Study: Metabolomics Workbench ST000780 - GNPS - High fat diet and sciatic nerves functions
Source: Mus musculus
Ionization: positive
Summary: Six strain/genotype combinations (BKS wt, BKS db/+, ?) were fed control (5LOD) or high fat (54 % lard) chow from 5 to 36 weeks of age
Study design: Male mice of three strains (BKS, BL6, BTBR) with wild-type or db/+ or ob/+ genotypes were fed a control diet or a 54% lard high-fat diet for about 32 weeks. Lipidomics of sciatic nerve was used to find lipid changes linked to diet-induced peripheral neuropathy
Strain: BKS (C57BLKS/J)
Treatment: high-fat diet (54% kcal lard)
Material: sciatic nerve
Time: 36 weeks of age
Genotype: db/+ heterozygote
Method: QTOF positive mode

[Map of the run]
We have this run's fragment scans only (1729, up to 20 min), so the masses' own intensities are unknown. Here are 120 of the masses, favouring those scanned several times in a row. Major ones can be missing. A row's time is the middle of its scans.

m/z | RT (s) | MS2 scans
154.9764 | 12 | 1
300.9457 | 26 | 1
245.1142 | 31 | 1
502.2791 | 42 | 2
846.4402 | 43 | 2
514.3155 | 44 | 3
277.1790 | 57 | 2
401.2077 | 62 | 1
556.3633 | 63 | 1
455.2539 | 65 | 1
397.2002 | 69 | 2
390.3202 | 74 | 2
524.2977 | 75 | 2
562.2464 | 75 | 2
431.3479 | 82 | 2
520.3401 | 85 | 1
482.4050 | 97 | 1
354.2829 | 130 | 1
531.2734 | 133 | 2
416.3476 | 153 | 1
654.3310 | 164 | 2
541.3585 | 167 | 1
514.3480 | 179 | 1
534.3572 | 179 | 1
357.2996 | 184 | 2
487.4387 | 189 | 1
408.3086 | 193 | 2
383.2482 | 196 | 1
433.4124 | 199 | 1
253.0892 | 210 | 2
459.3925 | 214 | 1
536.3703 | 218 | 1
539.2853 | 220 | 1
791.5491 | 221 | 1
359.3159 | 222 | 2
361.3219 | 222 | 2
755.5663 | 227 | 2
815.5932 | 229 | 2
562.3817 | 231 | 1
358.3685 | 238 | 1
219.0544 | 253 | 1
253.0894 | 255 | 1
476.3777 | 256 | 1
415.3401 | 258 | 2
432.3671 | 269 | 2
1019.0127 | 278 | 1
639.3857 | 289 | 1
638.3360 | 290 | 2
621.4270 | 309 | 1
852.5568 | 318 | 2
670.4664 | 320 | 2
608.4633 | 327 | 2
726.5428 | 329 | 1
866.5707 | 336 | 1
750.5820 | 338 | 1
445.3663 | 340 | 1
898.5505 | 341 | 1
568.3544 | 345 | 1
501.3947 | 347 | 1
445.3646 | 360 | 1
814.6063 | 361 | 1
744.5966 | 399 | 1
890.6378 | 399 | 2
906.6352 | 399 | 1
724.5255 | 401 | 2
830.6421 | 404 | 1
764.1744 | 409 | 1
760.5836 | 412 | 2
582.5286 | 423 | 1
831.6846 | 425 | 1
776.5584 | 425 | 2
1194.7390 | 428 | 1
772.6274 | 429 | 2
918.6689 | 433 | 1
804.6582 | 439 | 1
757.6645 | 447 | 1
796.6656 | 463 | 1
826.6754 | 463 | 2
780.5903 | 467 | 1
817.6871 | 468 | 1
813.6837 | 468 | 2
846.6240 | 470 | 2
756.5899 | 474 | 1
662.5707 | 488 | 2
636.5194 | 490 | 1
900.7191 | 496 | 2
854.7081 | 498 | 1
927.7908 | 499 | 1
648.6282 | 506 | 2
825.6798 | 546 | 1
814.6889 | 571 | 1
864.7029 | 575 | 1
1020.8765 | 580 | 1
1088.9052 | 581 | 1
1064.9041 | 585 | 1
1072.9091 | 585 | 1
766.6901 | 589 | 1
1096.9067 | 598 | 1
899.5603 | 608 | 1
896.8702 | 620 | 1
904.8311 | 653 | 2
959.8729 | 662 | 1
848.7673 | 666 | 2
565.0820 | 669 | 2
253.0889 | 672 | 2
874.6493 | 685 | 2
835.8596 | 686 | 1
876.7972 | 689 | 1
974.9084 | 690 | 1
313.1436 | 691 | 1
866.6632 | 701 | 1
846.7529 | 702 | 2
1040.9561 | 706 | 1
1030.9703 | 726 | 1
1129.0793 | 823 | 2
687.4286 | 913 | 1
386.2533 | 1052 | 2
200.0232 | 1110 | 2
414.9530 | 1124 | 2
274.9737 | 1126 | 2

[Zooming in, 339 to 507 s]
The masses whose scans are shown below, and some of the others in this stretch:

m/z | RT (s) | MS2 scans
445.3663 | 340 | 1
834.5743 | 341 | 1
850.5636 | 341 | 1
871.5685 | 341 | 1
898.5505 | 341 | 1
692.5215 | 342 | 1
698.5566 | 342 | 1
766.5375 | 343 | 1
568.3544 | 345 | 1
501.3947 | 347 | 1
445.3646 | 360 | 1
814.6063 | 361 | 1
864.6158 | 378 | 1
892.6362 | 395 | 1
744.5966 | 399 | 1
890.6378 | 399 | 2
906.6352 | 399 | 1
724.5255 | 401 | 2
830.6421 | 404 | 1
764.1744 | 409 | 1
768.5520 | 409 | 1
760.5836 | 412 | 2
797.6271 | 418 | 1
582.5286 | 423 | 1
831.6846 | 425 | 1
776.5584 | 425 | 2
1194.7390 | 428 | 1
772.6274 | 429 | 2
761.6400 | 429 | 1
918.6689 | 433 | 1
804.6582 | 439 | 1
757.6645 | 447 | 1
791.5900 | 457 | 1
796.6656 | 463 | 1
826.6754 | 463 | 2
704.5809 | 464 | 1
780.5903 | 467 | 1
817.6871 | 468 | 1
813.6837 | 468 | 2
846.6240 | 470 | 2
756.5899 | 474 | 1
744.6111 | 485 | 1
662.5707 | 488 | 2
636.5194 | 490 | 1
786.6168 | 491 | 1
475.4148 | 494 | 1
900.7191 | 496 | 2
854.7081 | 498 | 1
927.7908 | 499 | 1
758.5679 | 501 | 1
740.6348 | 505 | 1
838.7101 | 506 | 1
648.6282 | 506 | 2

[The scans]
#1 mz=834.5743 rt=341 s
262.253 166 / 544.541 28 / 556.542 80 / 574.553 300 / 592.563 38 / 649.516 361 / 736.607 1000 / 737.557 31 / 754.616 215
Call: Best ion formula, uncertain: C44H84NO11S+. (p = 0.75).
Peaks: 262.253 = C18H32N+; 649.516 = C43H69O4+; 754.616 = C44H84NO8+ (loss of SO3)

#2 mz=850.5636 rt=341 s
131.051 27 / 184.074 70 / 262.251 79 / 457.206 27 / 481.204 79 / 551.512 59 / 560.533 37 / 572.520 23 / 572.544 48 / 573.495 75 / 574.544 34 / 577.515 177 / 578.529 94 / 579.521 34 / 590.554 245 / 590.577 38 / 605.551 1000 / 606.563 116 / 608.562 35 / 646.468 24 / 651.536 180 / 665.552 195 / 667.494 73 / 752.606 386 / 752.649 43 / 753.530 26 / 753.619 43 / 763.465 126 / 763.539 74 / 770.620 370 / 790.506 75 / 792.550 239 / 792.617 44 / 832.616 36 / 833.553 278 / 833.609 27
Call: Tentatively the lipid SHexCer 38:2;O3 (C44H83NO12S, [M+H]+). This scan alone may not settle the call. (p = 0.52).
Peaks: 590.554 = C38H72NO3+; 605.551 = C39H73O4+; 665.552 = C41H77O4S+; 752.606 = C44H82NO8+ (loss of H2O4S); 763.465 = C39H71O12S+ (loss of C5H13N); 770.620 = C44H84NO9+ (loss of SO3)

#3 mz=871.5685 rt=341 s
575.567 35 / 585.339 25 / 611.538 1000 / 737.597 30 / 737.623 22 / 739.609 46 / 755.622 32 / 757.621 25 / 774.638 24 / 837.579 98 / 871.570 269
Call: Likely the lipid PI O-38:5 (C47H83O12P, [M+H]+). This scan alone may not settle the call. (p = 0.76).
Peaks: 611.538 = C41H71O3+; 739.609 = C44H83O8+; 871.570 = C47H84O12P+ precursor

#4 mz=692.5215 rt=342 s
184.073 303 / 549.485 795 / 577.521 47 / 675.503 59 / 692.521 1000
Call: The ion is C37H75NO8P+. (p = 0.92). Likely class: Glycerophospholipids.
Peaks: 184.073 = C5H15NO4P+; 549.485 = C35H65O4+; 692.521 = C37H75NO8P+ precursor

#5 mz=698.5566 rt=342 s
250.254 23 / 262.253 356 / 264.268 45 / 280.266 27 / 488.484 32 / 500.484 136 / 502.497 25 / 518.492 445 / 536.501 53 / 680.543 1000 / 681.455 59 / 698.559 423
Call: Tentatively the lipid HexCer 34:2;O2 (C40H75NO8, [M+H]+). (p = 0.52).
Peaks: 262.253 = C18H32N+; 264.268 = C18H34N+; 500.484 = C34H62NO+; 518.492 = C34H64NO2+; 536.501 = C34H66NO3+; 680.543 = C40H74NO7+ (loss of H2O); 698.559 = C40H76NO8+ precursor

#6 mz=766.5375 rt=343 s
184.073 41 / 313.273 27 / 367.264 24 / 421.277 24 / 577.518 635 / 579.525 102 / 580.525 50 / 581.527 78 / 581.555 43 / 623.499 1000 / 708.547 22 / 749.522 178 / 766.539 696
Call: Best ion formula, uncertain: C43H77NO8P+. (p = 0.65).
Peaks: 184.073 = C5H15NO4P+; 577.518 = C37H69O4+; 581.527 = C40H69O2+; 766.539 = C43H77NO8P+ precursor

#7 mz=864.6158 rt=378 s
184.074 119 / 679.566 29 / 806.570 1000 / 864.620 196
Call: Best ion formula, uncertain: C46H88NO11S+. The selected precursor is its M+2 isotope peak.

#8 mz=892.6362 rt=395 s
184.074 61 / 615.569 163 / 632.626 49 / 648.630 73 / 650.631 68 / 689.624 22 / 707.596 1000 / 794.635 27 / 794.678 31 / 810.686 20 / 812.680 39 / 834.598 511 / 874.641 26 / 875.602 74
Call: Best ion formula, uncertain: C48H92NO11S+. The selected precursor is its M+2 isotope peak. (p = 0.61)

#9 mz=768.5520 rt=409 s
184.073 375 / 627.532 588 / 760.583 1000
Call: Best ion formula, uncertain: C43H79NO8P+.

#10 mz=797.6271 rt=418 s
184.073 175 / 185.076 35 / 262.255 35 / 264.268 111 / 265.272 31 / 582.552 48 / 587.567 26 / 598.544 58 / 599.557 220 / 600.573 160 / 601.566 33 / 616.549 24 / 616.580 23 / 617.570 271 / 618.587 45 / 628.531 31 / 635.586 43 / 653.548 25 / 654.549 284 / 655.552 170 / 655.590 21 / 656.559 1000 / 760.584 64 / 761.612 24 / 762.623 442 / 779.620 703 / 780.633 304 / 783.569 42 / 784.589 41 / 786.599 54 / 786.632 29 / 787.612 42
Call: Mass differences fit H2O to 779.620, C6H12O6 to 617.570.

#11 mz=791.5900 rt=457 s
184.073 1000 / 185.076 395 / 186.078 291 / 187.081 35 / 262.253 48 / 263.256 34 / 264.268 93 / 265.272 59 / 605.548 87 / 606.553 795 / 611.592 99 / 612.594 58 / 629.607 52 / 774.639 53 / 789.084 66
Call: Likely the lipid PC 34:2;O (C42H80NO9P, [M+NH4]+). (p = 0.73).
Peaks: 184.073 = C5H15NO4P+; 262.253 = C18H32N+; 264.268 = C18H34N+; 612.594 = C38H78NO4+; 629.607 = C39H81O5+

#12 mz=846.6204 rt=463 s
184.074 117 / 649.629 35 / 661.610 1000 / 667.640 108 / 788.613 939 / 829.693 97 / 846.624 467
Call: Fragments are those of a phosphatidylserine. Mass fits PS 40:1, C46H88NO10P, as [M+H]+.
Peaks: 788.613 = C44H87NO8P+ (loss of C2H2O2); 846.624 = C46H89NO10P+ precursor

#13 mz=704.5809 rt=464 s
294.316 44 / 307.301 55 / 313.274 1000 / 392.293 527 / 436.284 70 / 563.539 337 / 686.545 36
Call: Best ion formula, uncertain: C43H78NO6+. This ion alone may not settle the call. (p = 0.61).
Peaks: 294.316 = C20H40N+; 307.301 = C21H39O+; 313.274 = C19H37O3+; 392.293 = C24H40O4+•; 563.539 = C37H71O3+

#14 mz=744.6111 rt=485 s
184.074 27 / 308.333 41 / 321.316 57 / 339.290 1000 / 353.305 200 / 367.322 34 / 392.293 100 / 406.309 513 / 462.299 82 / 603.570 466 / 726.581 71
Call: Ranked ion formulas (unconfirmed): C46H82NO6+ 0.51. The first would be C46H78O6 as [M+NH4]+. Under C46H82NO6+: fragment formulas: 603.570 C40H75O3+, 353.305 C22H41O3+, 339.290 C21H39O3+, 321.316 C22H41O+, 308.333 C21H42N+.

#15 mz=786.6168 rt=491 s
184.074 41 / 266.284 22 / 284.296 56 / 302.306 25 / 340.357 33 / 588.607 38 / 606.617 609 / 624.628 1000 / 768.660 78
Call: Best ion formula, uncertain: C46H85NNaO7+. This ion alone may not settle the call. (p = 0.66).
Peaks: 284.296 = C18H38NO+; 606.617 = C40H80NO2+; 624.628 = C40H82NO3+

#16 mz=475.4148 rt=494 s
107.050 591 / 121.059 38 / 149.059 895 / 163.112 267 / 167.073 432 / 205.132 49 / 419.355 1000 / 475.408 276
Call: Tentatively octadecyl 3-(3-tert-butyl-4-hydroxyphenyl)propanoate, CCCCCCCCCCCCCCCCCCOC(=O)CCc1ccc(O)c(C(C)(C)C)c1 or a related isomer (C31H54O3, [M+H]+). (p = 0.58). Likely class: Fatty Acyls.
Peaks: 107.050 = C7H7O+; 149.059 = C9H9O2+; 163.112 = C11H15O+; 419.355 = C27H47O3+ (loss of C4H8)

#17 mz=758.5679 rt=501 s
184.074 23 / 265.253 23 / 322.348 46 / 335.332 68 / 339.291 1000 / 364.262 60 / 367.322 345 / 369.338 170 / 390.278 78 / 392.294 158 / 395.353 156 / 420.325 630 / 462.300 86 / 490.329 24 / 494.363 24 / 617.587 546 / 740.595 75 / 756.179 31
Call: Best ion formula, uncertain: C42H81NO8P+.
Peaks: 322.348 = C22H44N+; 335.332 = C23H43O+; 339.291 = C21H39O3+; 367.322 = C23H43O3+; 369.338 = C23H45O3+; 395.353 = C25H47O3+; 420.325 = C22H47NO4P+; 462.300 = C23H45NO6P+; 617.587 = C41H77O3+

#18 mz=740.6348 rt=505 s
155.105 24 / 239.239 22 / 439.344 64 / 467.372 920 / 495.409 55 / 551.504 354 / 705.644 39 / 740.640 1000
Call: Best ion formula, uncertain: C44H86NO7+.
Peaks: 439.344 = C26H47O5+; 467.372 = C28H51O5+; 495.409 = C30H55O5+; 551.504 = C35H67O4+; 740.640 = C44H86NO7+ precursor

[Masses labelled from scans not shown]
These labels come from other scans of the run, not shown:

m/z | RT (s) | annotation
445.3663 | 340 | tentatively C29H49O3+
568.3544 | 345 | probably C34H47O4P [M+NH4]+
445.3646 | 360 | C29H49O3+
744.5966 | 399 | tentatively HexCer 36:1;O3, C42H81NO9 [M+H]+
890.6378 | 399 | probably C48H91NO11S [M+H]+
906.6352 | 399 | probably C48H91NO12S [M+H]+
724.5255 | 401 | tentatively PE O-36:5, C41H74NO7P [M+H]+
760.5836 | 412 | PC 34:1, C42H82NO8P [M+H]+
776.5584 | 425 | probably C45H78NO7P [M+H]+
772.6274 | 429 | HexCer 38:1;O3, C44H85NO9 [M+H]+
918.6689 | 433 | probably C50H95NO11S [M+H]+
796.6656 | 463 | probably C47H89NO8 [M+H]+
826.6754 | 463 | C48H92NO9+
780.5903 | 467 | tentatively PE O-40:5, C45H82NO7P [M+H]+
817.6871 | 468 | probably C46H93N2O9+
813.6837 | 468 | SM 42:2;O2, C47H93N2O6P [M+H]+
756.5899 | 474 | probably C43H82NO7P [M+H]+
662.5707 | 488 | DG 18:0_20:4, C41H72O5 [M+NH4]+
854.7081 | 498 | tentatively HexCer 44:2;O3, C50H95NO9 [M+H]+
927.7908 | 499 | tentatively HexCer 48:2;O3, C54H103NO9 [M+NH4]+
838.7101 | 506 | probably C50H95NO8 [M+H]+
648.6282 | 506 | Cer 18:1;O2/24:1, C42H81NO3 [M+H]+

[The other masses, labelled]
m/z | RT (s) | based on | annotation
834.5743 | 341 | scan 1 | tentatively C44H84NO11S+
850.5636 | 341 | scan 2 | tentatively SHexCer 38:2;O3, C44H83NO12S [M+H]+
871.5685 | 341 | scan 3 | likely PI O-38:5, C47H83O12P [M+H]+
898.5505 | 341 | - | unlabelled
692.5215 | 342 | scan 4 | C37H75NO8P+
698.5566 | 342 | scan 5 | tentatively HexCer 34:2;O2, C40H75NO8 [M+H]+
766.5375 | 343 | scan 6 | tentatively C43H77NO8P+
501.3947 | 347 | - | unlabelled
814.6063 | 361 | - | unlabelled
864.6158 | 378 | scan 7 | perhaps an isotope peak of C46H88NO11S+
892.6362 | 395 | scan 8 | perhaps an isotope peak of C48H92NO11S+
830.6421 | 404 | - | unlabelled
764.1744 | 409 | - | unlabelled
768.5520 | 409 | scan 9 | tentatively C43H79NO8P+
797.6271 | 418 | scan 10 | unlabelled
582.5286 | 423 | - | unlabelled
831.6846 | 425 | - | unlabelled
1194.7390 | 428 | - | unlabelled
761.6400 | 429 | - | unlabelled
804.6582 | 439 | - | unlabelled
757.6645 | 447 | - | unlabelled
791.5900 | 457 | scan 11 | likely PC 34:2;O, C42H80NO9P [M+NH4]+
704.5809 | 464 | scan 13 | tentatively C43H78NO6+
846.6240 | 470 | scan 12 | PS 40:1, C46H88NO10P [M+H]+
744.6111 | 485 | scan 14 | unlabelled
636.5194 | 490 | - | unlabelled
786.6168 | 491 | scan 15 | tentatively C46H85NNaO7+
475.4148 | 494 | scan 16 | tentatively octadecyl 3-(3-tert-butyl-4-hydroxyphenyl)propanoate or an isomer, C31H54O3 [M+H]+, usually a lab contaminant
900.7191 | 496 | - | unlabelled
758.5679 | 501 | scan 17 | tentatively C42H81NO8P+
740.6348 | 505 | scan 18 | tentatively C44H86NO7+